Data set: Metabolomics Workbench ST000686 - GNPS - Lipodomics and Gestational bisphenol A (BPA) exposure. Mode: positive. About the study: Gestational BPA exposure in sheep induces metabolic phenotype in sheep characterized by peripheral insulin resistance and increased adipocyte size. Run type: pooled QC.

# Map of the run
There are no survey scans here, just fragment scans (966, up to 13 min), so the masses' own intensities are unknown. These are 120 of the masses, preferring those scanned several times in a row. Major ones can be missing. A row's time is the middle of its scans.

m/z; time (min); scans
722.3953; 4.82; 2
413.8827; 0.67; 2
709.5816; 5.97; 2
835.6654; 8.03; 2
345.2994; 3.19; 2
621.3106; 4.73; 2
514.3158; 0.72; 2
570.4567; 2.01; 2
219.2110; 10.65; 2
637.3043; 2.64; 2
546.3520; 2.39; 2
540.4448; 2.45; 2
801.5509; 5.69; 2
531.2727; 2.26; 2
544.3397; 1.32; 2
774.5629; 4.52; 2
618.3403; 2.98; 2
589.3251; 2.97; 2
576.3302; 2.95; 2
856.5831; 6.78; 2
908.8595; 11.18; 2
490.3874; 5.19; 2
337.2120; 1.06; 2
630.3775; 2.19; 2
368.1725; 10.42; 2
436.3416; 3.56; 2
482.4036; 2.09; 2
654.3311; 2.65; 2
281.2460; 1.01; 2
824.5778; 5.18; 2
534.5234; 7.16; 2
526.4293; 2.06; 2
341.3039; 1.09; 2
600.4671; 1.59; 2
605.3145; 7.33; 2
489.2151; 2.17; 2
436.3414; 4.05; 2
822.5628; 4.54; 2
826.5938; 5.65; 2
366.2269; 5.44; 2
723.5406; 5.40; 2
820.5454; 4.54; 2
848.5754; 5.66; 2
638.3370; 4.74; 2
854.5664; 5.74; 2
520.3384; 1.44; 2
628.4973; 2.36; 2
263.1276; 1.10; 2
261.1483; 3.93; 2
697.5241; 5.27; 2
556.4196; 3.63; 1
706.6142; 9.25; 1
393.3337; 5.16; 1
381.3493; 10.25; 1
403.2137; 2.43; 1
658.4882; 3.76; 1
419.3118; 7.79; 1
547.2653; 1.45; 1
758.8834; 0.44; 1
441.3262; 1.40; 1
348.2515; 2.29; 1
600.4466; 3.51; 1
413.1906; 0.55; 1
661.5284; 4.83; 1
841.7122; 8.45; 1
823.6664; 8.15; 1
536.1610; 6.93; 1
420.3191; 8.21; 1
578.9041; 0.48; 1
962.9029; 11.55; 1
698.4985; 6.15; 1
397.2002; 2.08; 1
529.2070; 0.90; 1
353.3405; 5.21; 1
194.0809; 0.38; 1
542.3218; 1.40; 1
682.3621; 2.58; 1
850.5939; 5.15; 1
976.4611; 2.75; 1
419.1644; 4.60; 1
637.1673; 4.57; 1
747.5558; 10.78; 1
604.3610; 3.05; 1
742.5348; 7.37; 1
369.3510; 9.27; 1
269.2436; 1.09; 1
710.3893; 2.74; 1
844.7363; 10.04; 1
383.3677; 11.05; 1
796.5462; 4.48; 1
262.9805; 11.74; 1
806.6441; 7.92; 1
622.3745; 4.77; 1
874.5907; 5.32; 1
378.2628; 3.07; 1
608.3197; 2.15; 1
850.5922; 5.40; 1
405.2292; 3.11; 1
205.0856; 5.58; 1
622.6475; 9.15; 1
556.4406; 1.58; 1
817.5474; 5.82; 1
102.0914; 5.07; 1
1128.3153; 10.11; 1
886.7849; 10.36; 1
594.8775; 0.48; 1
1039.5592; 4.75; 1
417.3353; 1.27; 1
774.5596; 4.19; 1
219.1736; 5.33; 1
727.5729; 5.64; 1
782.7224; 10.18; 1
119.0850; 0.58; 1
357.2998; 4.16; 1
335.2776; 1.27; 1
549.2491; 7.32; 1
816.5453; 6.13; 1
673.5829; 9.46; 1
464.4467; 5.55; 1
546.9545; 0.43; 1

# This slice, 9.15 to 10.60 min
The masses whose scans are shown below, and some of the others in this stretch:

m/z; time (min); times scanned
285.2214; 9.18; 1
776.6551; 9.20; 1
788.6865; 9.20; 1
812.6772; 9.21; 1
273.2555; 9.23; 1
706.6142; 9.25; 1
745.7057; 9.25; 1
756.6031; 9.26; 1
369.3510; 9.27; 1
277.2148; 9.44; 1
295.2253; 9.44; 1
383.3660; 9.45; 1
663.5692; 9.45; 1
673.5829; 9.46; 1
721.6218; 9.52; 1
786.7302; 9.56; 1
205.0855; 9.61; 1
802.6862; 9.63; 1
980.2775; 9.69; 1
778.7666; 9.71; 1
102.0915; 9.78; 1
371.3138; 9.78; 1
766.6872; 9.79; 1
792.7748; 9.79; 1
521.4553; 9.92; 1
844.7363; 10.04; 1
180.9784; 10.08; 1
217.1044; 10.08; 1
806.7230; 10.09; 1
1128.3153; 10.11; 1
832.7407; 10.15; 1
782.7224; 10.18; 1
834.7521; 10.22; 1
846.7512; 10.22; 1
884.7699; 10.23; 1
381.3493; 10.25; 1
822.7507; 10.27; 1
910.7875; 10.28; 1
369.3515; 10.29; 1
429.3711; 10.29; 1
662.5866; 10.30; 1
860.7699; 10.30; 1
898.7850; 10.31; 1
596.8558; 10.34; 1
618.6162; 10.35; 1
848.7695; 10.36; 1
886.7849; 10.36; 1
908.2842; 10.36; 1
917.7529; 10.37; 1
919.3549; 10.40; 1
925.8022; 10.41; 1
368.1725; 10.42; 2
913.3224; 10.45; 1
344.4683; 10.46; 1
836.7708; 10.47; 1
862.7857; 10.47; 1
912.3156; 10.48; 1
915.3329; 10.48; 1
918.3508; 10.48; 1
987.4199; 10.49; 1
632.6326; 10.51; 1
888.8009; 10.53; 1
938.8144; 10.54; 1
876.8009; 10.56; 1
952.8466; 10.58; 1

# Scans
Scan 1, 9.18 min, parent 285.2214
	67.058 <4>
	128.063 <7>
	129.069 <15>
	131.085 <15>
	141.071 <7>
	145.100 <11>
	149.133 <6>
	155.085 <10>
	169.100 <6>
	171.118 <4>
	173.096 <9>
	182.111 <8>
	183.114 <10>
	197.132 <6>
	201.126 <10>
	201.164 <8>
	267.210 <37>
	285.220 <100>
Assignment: The ion is C20H29O+. (p = 1.00).
Peak formulas, by exact mass: 129.069: C10H9+; 131.085: C10H11+; 141.071: C11H9+; 145.100: C11H13+; 149.133: C11H17+; 155.085: C12H11+; 169.100: C13H13+; 173.096: C12H13O+; 197.132: C15H17+ (C5H12O lost); 201.126: C14H17O+ (C6H12 lost); 201.164: C15H21+ (C5H8O lost); 267.210: C20H27+ (H2O lost); 285.220: C20H29O+ precursor

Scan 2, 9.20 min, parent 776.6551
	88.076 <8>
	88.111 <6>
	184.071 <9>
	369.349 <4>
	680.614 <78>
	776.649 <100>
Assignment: Tentative composition C44H91NO7P+. This scan alone may not settle the call.

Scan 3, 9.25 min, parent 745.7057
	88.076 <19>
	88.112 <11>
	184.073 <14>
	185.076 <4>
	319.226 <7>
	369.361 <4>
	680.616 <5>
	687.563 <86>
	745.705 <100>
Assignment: By mass alone: 88.112 C5H14N+, 88.076 C4H10NO+. No confident formula. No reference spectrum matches.

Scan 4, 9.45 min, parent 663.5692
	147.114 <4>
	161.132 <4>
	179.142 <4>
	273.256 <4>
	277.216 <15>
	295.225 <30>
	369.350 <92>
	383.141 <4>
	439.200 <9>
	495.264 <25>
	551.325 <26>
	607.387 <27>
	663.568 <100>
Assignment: Ion C45H75O3+, likely [M+H]+ of C45H74O3; structure open. (p = 0.96).
Peak formulas, by exact mass: 161.132: C12H17+; 179.142: C12H19O+; 273.256: C20H33+; 277.216: C18H29O2+; 295.225: C18H31O3+; 369.350: C27H45+; 663.568: C45H75O3+ precursor

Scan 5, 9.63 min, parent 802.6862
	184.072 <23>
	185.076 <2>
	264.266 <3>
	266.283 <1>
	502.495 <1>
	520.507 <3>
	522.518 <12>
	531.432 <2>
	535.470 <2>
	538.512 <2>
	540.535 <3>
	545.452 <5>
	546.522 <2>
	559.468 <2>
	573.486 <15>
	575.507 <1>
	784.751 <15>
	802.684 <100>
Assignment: Precursor ion composition C50H92NO6+; no structure assigned.
Peak formulas, by exact mass: 264.266: C18H34N+; 266.283: C18H36N+; 502.495: C34H64NO+; 520.507: C34H66NO2+; 522.518: C34H68NO2+; 535.470: C34H63O4+; 538.512: C34H68NO3+; 540.535: C34H70NO3+; 545.452: C35H61O4+; 546.522: C36H68NO2+; 559.468: C36H63O4+; 573.486: C37H65O4+; 575.507: C37H67O4+; 802.684: C50H92NO6+ precursor

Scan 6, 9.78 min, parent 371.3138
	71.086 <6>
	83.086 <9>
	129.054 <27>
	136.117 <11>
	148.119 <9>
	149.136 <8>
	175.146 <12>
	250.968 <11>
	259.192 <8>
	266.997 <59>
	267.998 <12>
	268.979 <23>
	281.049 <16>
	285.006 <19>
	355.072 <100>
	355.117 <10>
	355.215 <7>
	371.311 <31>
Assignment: By mass alone: 83.086 C6H11+, 71.086 C5H11+. No confident formula. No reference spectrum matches.

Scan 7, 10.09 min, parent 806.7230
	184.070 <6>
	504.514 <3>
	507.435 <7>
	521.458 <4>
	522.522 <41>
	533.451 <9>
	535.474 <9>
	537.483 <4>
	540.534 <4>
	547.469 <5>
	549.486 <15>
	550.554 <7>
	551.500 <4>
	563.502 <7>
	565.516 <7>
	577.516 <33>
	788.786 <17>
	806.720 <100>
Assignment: The ion is C50H96NO6+. (p = 0.98). Likely class: Glycerolipids.
Peak formulas, by exact mass: 504.514: C34H66NO+; 507.435: C32H59O4+; 521.458: C33H61O4+; 522.522: C34H68NO2+; 533.451: C34H61O4+; 535.474: C34H63O4+; 537.483: C34H65O4+; 540.534: C34H70NO3+; 547.469: C35H63O4+; 549.486: C35H65O4+; 550.554: C36H72NO2+; 551.500: C35H67O4+; 563.502: C36H67O4+; 565.516: C36H69O4+; 577.516: C37H69O4+; 806.720: C50H96NO6+ precursor

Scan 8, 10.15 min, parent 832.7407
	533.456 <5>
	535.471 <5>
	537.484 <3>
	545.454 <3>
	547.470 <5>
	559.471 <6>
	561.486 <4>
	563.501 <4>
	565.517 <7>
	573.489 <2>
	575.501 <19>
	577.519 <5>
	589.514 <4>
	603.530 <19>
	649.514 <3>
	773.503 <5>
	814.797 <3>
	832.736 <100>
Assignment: [M+NH4]+ of TG 49:3, C52H94O6 (rule-based lipid annotation). Sum composition; the individual chains are not resolved.
Peak formulas, by exact mass: 533.456: C34H61O4+; 535.471: C34H63O4+; 537.484: C34H65O4+; 545.454: C35H61O4+; 547.470: C35H63O4+; 559.471: C36H63O4+; 561.486: C36H65O4+; 563.501: C36H67O4+; 565.517: C36H69O4+; 573.489: C37H65O4+; 575.501: C37H67O4+; 577.519: C37H69O4+; 589.514: C38H69O4+; 603.530: C39H71O4+; 832.736: C52H98NO6+ precursor

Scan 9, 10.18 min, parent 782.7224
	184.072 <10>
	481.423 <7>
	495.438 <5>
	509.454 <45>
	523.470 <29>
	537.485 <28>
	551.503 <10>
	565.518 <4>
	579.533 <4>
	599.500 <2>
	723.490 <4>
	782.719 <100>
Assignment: Level 3: TG 45:0 | C48H92O6 | [M+NH4]+. Sum composition; the individual chains are not resolved.
Peak formulas, by exact mass: 481.423: C30H57O4+; 495.438: C31H59O4+; 509.454: C32H61O4+; 523.470: C33H63O4+; 537.485: C34H65O4+; 551.503: C35H67O4+; 565.518: C36H69O4+; 579.533: C37H71O4+; 782.719: C48H96NO6+ precursor

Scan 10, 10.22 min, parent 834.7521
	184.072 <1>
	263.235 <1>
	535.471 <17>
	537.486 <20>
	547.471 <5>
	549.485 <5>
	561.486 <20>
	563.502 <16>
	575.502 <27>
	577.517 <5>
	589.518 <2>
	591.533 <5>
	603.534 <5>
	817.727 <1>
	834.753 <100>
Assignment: triacylglycerol; TG 49:2; C52H96O6; [M+NH4]+. Sum composition; the individual chains are not resolved.
Peak formulas, by exact mass: 263.235: C18H31O+; 535.471: C34H63O4+; 537.486: C34H65O4+; 547.471: C35H63O4+; 549.485: C35H65O4+; 561.486: C36H65O4+; 563.502: C36H67O4+; 575.502: C37H67O4+; 577.517: C37H69O4+; 589.518: C38H69O4+; 591.533: C38H71O4+; 603.534: C39H71O4+; 817.727: C52H97O6+ (NH3 lost); 834.753: C52H100NO6+ precursor

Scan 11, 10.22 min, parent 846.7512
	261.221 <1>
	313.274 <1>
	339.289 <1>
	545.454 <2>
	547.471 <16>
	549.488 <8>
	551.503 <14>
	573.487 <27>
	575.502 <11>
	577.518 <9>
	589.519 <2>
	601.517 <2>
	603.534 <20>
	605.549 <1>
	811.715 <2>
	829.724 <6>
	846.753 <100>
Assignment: triacylglycerol; TG 50:3; C53H96O6; [M+NH4]+.
Peak formulas, by exact mass: 261.221: C18H29O+; 313.274: C19H37O3+; 339.289: C21H39O3+; 545.454: C35H61O4+; 547.471: C35H63O4+; 549.488: C35H65O4+; 551.503: C35H67O4+; 573.487: C37H65O4+; 575.502: C37H67O4+; 577.518: C37H69O4+; 589.519: C38H69O4+; 601.517: C39H69O4+; 603.534: C39H71O4+; 605.549: C39H73O4+; 811.715: C53H95O5+ (H2O + NH3 lost); 829.724: C53H97O6+ (NH3 lost); 846.753: C53H100NO6+ precursor

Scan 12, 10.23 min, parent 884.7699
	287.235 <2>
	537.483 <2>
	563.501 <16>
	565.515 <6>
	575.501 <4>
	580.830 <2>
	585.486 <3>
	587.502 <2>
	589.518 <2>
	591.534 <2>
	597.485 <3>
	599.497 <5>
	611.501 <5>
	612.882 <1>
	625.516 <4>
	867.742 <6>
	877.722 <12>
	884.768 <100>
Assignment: [M+NH4]+ of TG 53:5, C56H98O6 (rule-based lipid annotation). Only the total of carbons and double bonds is known.
Peak formulas, by exact mass: 287.235: C20H31O+; 537.483: C34H65O4+; 563.501: C36H67O4+; 565.515: C36H69O4+; 575.501: C37H67O4+; 585.486: C38H65O4+; 587.502: C38H67O4+; 589.518: C38H69O4+; 591.534: C38H71O4+; 597.485: C39H65O4+; 599.497: C39H67O4+; 611.501: C40H67O4+; 625.516: C41H69O4+; 867.742: C56H99O6+ (NH3 lost); 884.768: C56H102NO6+ precursor

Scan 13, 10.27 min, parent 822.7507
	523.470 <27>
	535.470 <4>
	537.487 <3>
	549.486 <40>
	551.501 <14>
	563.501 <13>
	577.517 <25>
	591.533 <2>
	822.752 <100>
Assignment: Lipid: TG 48:1 (C51H96O6, [M+NH4]+). Sum composition; the individual chains are not resolved.
Peak formulas, by exact mass: 523.470: C33H63O4+; 535.470: C34H63O4+; 537.487: C34H65O4+; 549.486: C35H65O4+; 551.501: C35H67O4+; 563.501: C36H67O4+; 577.517: C37H69O4+; 591.533: C38H71O4+; 822.752: C51H100NO6+ precursor

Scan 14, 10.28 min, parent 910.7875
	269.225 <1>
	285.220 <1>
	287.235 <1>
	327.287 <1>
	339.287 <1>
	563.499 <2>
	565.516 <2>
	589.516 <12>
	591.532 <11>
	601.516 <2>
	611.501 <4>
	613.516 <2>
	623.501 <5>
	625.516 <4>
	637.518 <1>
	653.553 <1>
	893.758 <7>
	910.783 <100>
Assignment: [M+NH4]+ of TG 55:6, C58H100O6 (rule-based lipid annotation).
Peak formulas, by exact mass: 269.225: C20H29+; 285.220: C20H29O+; 287.235: C20H31O+; 327.287: C20H39O3+; 339.287: C21H39O3+; 563.499: C36H67O4+; 565.516: C36H69O4+; 589.516: C38H69O4+; 591.532: C38H71O4+; 601.516: C39H69O4+; 611.501: C40H67O4+; 613.516: C40H69O4+; 623.501: C41H67O4+; 625.516: C41H69O4+; 637.518: C42H69O4+; 653.553: C43H73O4+; 893.758: C58H101O6+ (NH3 lost); 910.783: C58H104NO6+ precursor

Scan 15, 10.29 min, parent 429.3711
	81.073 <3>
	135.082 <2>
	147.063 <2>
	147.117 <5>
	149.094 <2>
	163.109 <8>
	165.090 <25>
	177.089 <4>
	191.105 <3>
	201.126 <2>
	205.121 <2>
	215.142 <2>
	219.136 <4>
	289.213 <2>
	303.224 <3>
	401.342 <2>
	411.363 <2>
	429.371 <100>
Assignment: The ion is C29H49O2+. (p = 0.97).
Peak formulas, by exact mass: 147.117: C11H15+; 165.090: C10H13O2+; 177.089: C11H13O2+; 191.105: C12H15O2+; 201.126: C14H17O+; 205.121: C13H17O2+; 215.142: C15H19O+; 219.136: C14H19O2+; 289.213: C19H29O2+; 401.342: C27H45O2+ (C2H4 lost); 411.363: C29H47O+ (H2O lost); 429.371: C29H49O2+ precursor

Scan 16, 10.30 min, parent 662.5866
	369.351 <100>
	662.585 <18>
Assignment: Level 3: CE 18:4 | C45H72O2 | [M+NH4]+. The chain is known only by its carbons and double bonds.
Peak formulas, by exact mass: 369.351: C27H45+; 662.585: C45H76NO2+ precursor

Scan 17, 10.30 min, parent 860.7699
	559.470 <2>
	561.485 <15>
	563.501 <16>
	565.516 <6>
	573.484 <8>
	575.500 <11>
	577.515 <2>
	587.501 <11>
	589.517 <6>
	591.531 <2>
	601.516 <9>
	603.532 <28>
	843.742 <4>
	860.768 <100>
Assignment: triacylglycerol; TG 51:3; C54H98O6; [M+NH4]+.
Peak formulas, by exact mass: 559.470: C36H63O4+; 561.485: C36H65O4+; 563.501: C36H67O4+; 565.516: C36H69O4+; 573.484: C37H65O4+; 575.500: C37H67O4+; 577.515: C37H69O4+; 587.501: C38H67O4+; 589.517: C38H69O4+; 591.531: C38H71O4+; 601.516: C39H69O4+; 603.532: C39H71O4+; 843.742: C54H99O6+ (NH3 lost); 860.768: C54H102NO6+ precursor

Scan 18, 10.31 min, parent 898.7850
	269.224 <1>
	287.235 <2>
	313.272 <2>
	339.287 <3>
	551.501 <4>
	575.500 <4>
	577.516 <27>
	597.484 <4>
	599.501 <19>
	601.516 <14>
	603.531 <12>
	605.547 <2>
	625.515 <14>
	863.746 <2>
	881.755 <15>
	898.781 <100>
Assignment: Lipid: TG 54:5 (C57H100O6, [M+NH4]+). Only the total of carbons and double bonds is known.
Peak formulas, by exact mass: 269.224: C20H29+; 287.235: C20H31O+; 313.272: C19H37O3+; 339.287: C21H39O3+; 551.501: C35H67O4+; 575.500: C37H67O4+; 577.516: C37H69O4+; 597.484: C39H65O4+; 599.501: C39H67O4+; 601.516: C39H69O4+; 603.531: C39H71O4+; 605.547: C39H73O4+; 625.515: C41H69O4+; 863.746: C57H99O5+ (H2O + NH3 lost); 881.755: C57H101O6+ (NH3 lost); 898.781: C57H104NO6+ precursor

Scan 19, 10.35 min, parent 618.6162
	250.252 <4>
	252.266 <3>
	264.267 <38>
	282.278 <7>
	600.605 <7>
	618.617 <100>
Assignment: Fragments are those of a ceramide. Mass fits Cer 18:1;O2/23:0, C41H81NO3, as [M+H-H2O]+.
Peak formulas, by exact mass: 250.252: C17H32N+; 252.266: C17H34N+; 264.267: C18H34N+; 282.278: C18H36NO+; 600.605: C41H78NO+ (H2O lost); 618.617: C41H80NO2+ precursor

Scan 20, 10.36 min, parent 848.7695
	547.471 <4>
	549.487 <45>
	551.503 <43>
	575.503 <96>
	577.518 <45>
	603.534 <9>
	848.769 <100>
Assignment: Level 3: TG 50:2 | C53H98O6 | [M+NH4]+. Only the total of carbons and double bonds is known.
Peak formulas, by exact mass: 547.471: C35H63O4+; 549.487: C35H65O4+; 551.503: C35H67O4+; 575.503: C37H67O4+; 577.518: C37H69O4+; 603.534: C39H71O4+; 848.769: C53H102NO6+ precursor

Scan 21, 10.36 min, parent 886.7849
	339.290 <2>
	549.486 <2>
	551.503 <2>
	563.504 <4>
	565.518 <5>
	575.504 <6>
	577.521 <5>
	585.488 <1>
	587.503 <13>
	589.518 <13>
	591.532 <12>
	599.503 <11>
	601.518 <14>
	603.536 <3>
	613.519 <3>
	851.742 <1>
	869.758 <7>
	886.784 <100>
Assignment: triacylglycerol; TG 53:4; C56H100O6; [M+NH4]+. Sum composition; the individual chains are not resolved.
Peak formulas, by exact mass: 339.290: C21H39O3+; 549.486: C35H65O4+; 551.503: C35H67O4+; 563.504: C36H67O4+; 565.518: C36H69O4+; 575.504: C37H67O4+; 577.521: C37H69O4+; 585.488: C38H65O4+; 587.503: C38H67O4+; 589.518: C38H69O4+; 591.532: C38H71O4+; 599.503: C39H67O4+; 601.518: C39H69O4+; 603.536: C39H71O4+; 613.519: C40H69O4+; 851.742: C56H99O5+ (H2O + NH3 lost); 869.758: C56H101O6+ (NH3 lost); 886.784: C56H104NO6+ precursor

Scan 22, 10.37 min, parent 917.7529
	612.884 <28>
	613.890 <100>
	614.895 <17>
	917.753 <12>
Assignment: Tentative composition C58H102NaO6+. This ion alone may not settle the call. Some main peaks are unassigned, so the spectrum may be mixed.

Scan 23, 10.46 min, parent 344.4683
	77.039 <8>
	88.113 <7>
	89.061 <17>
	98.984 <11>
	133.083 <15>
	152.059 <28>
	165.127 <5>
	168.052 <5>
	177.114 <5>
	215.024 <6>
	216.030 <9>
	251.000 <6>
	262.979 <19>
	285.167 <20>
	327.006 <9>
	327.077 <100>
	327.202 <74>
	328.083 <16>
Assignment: By mass alone: 89.061 C4H9O2+, 88.113 C5H14N+. No confident formula. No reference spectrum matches.

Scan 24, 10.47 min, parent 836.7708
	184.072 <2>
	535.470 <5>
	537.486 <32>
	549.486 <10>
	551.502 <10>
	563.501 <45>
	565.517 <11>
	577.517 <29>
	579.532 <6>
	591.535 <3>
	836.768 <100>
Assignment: Lipid: TG 49:1 (C52H98O6, [M+NH4]+).
Peak formulas, by exact mass: 535.470: C34H63O4+; 537.486: C34H65O4+; 549.486: C35H65O4+; 551.502: C35H67O4+; 563.501: C36H67O4+; 565.517: C36H69O4+; 577.517: C37H69O4+; 579.532: C37H71O4+; 591.535: C38H71O4+; 836.768: C52H102NO6+ precursor

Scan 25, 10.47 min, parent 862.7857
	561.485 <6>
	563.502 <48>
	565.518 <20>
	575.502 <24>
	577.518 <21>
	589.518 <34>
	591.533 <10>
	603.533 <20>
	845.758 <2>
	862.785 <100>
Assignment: Level 3: TG 51:2 | C54H100O6 | [M+NH4]+. Sum composition; the individual chains are not resolved.
Peak formulas, by exact mass: 561.485: C36H65O4+; 563.502: C36H67O4+; 565.518: C36H69O4+; 575.502: C37H67O4+; 577.518: C37H69O4+; 589.518: C38H69O4+; 591.533: C38H71O4+; 603.533: C39H71O4+; 845.758: C54H101O6+ (NH3 lost); 862.785: C54H104NO6+ precursor

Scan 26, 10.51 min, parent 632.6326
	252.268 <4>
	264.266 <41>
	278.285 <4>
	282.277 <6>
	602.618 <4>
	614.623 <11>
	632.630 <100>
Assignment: The fragments point to ceramide: Cer 18:1;O2/24:0, C42H83NO3, [M+H-H2O]+. Double-bond positions are not determined.
Peak formulas, by exact mass: 252.268: C17H34N+; 264.266: C18H34N+; 278.285: C19H36N+; 282.277: C18H36NO+; 602.618: C41H80NO+ (CH2O lost); 614.623: C42H80NO+ (H2O lost); 632.630: C42H82NO2+ precursor

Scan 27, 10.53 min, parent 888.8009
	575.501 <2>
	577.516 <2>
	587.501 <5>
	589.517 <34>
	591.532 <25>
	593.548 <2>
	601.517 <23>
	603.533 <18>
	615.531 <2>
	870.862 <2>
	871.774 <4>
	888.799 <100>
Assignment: Lipid: TG 53:3 (C56H102O6, [M+NH4]+). Sum composition; the individual chains are not resolved.
Peak formulas, by exact mass: 575.501: C37H67O4+; 577.516: C37H69O4+; 587.501: C38H67O4+; 589.517: C38H69O4+; 591.532: C38H71O4+; 593.548: C38H73O4+; 601.517: C39H69O4+; 603.533: C39H71O4+; 615.531: C40H71O4+; 871.774: C56H103O6+ (NH3 lost); 888.799: C56H106NO6+ precursor

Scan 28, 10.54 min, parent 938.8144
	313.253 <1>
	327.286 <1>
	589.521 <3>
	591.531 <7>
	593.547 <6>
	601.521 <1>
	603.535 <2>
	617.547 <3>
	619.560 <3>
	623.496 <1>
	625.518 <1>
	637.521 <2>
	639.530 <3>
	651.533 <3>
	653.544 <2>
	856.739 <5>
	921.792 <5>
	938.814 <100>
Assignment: The ion is C60H108NO6+. (p = 0.99). Likely class: Glycerolipids.
Peak formulas, by exact mass: 313.253: C22H33O+; 327.286: C20H39O3+; 589.521: C38H69O4+; 591.531: C38H71O4+; 593.547: C38H73O4+; 601.521: C39H69O4+; 603.535: C39H71O4+; 617.547: C40H73O4+; 619.560: C40H75O4+; 623.496: C41H67O4+; 625.518: C41H69O4+; 637.521: C42H69O4+; 639.530: C42H71O4+; 651.533: C43H71O4+; 653.544: C43H73O4+; 856.739: C54H98NO6+ (C6H10 lost); 921.792: C60H105O6+ (NH3 lost); 938.814: C60H108NO6+ precursor

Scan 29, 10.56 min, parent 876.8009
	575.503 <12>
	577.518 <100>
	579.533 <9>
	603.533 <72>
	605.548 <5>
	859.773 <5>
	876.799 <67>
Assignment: Level 3: TG 52:2 | C55H102O6 | [M+NH4]+.
Peak formulas, by exact mass: 575.503: C37H67O4+; 577.518: C37H69O4+; 579.533: C37H71O4+; 603.533: C39H71O4+; 605.548: C39H73O4+; 859.773: C55H103O6+ (NH3 lost); 876.799: C55H106NO6+ precursor

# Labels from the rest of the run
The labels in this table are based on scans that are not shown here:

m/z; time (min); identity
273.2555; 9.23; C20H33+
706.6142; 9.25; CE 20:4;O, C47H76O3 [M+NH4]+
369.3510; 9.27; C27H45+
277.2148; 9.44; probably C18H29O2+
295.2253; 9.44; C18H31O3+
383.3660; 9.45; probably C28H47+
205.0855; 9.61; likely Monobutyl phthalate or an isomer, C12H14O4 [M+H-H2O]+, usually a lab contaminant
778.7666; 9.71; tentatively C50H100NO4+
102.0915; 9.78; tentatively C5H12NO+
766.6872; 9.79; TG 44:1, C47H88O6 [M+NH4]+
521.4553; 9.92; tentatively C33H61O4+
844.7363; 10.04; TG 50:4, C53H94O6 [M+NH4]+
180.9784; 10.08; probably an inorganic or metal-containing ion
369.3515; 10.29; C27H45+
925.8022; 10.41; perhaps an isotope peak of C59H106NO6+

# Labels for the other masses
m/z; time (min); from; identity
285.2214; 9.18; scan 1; C20H29O+
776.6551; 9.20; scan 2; tentatively C44H91NO7P+
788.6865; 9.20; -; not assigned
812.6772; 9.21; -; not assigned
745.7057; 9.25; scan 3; not assigned
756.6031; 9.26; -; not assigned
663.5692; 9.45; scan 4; probably C45H74O3 [M+H]+
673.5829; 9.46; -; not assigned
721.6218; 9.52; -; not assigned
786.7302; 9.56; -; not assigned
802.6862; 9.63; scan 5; C50H92NO6+
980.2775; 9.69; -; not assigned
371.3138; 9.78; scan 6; not assigned
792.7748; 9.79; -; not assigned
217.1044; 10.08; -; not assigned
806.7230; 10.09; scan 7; C50H96NO6+
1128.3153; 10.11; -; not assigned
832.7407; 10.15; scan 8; TG 49:3, C52H94O6 [M+NH4]+
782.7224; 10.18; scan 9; TG 45:0, C48H92O6 [M+NH4]+
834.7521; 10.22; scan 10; TG 49:2, C52H96O6 [M+NH4]+
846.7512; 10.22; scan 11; TG 50:3, C53H96O6 [M+NH4]+
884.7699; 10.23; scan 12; TG 53:5, C56H98O6 [M+NH4]+
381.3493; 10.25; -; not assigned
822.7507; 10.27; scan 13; TG 48:1, C51H96O6 [M+NH4]+
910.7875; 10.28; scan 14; TG 55:6, C58H100O6 [M+NH4]+
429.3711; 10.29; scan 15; C29H49O2+
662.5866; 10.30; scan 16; CE 18:4, C45H72O2 [M+NH4]+
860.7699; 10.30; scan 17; TG 51:3, C54H98O6 [M+NH4]+
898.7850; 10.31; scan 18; TG 54:5, C57H100O6 [M+NH4]+
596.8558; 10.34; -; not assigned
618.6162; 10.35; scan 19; Cer 18:1;O2/23:0, C41H81NO3 [M+H-H2O]+
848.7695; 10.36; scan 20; TG 50:2, C53H98O6 [M+NH4]+
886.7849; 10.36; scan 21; TG 53:4, C56H100O6 [M+NH4]+
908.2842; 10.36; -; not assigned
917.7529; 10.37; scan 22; tentatively C58H102NaO6+ (the spectrum may be mixed)
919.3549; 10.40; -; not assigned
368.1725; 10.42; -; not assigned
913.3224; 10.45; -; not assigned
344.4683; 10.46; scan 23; not assigned
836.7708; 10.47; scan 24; TG 49:1, C52H98O6 [M+NH4]+
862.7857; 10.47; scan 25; TG 51:2, C54H100O6 [M+NH4]+
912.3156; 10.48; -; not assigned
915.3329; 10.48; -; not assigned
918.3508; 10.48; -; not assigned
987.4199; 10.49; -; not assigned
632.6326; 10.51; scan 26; Cer 18:1;O2/24:0, C42H83NO3 [M+H-H2O]+
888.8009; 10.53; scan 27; TG 53:3, C56H102O6 [M+NH4]+
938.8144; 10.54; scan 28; C60H108NO6+
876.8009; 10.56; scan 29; TG 52:2, C55H102O6 [M+NH4]+
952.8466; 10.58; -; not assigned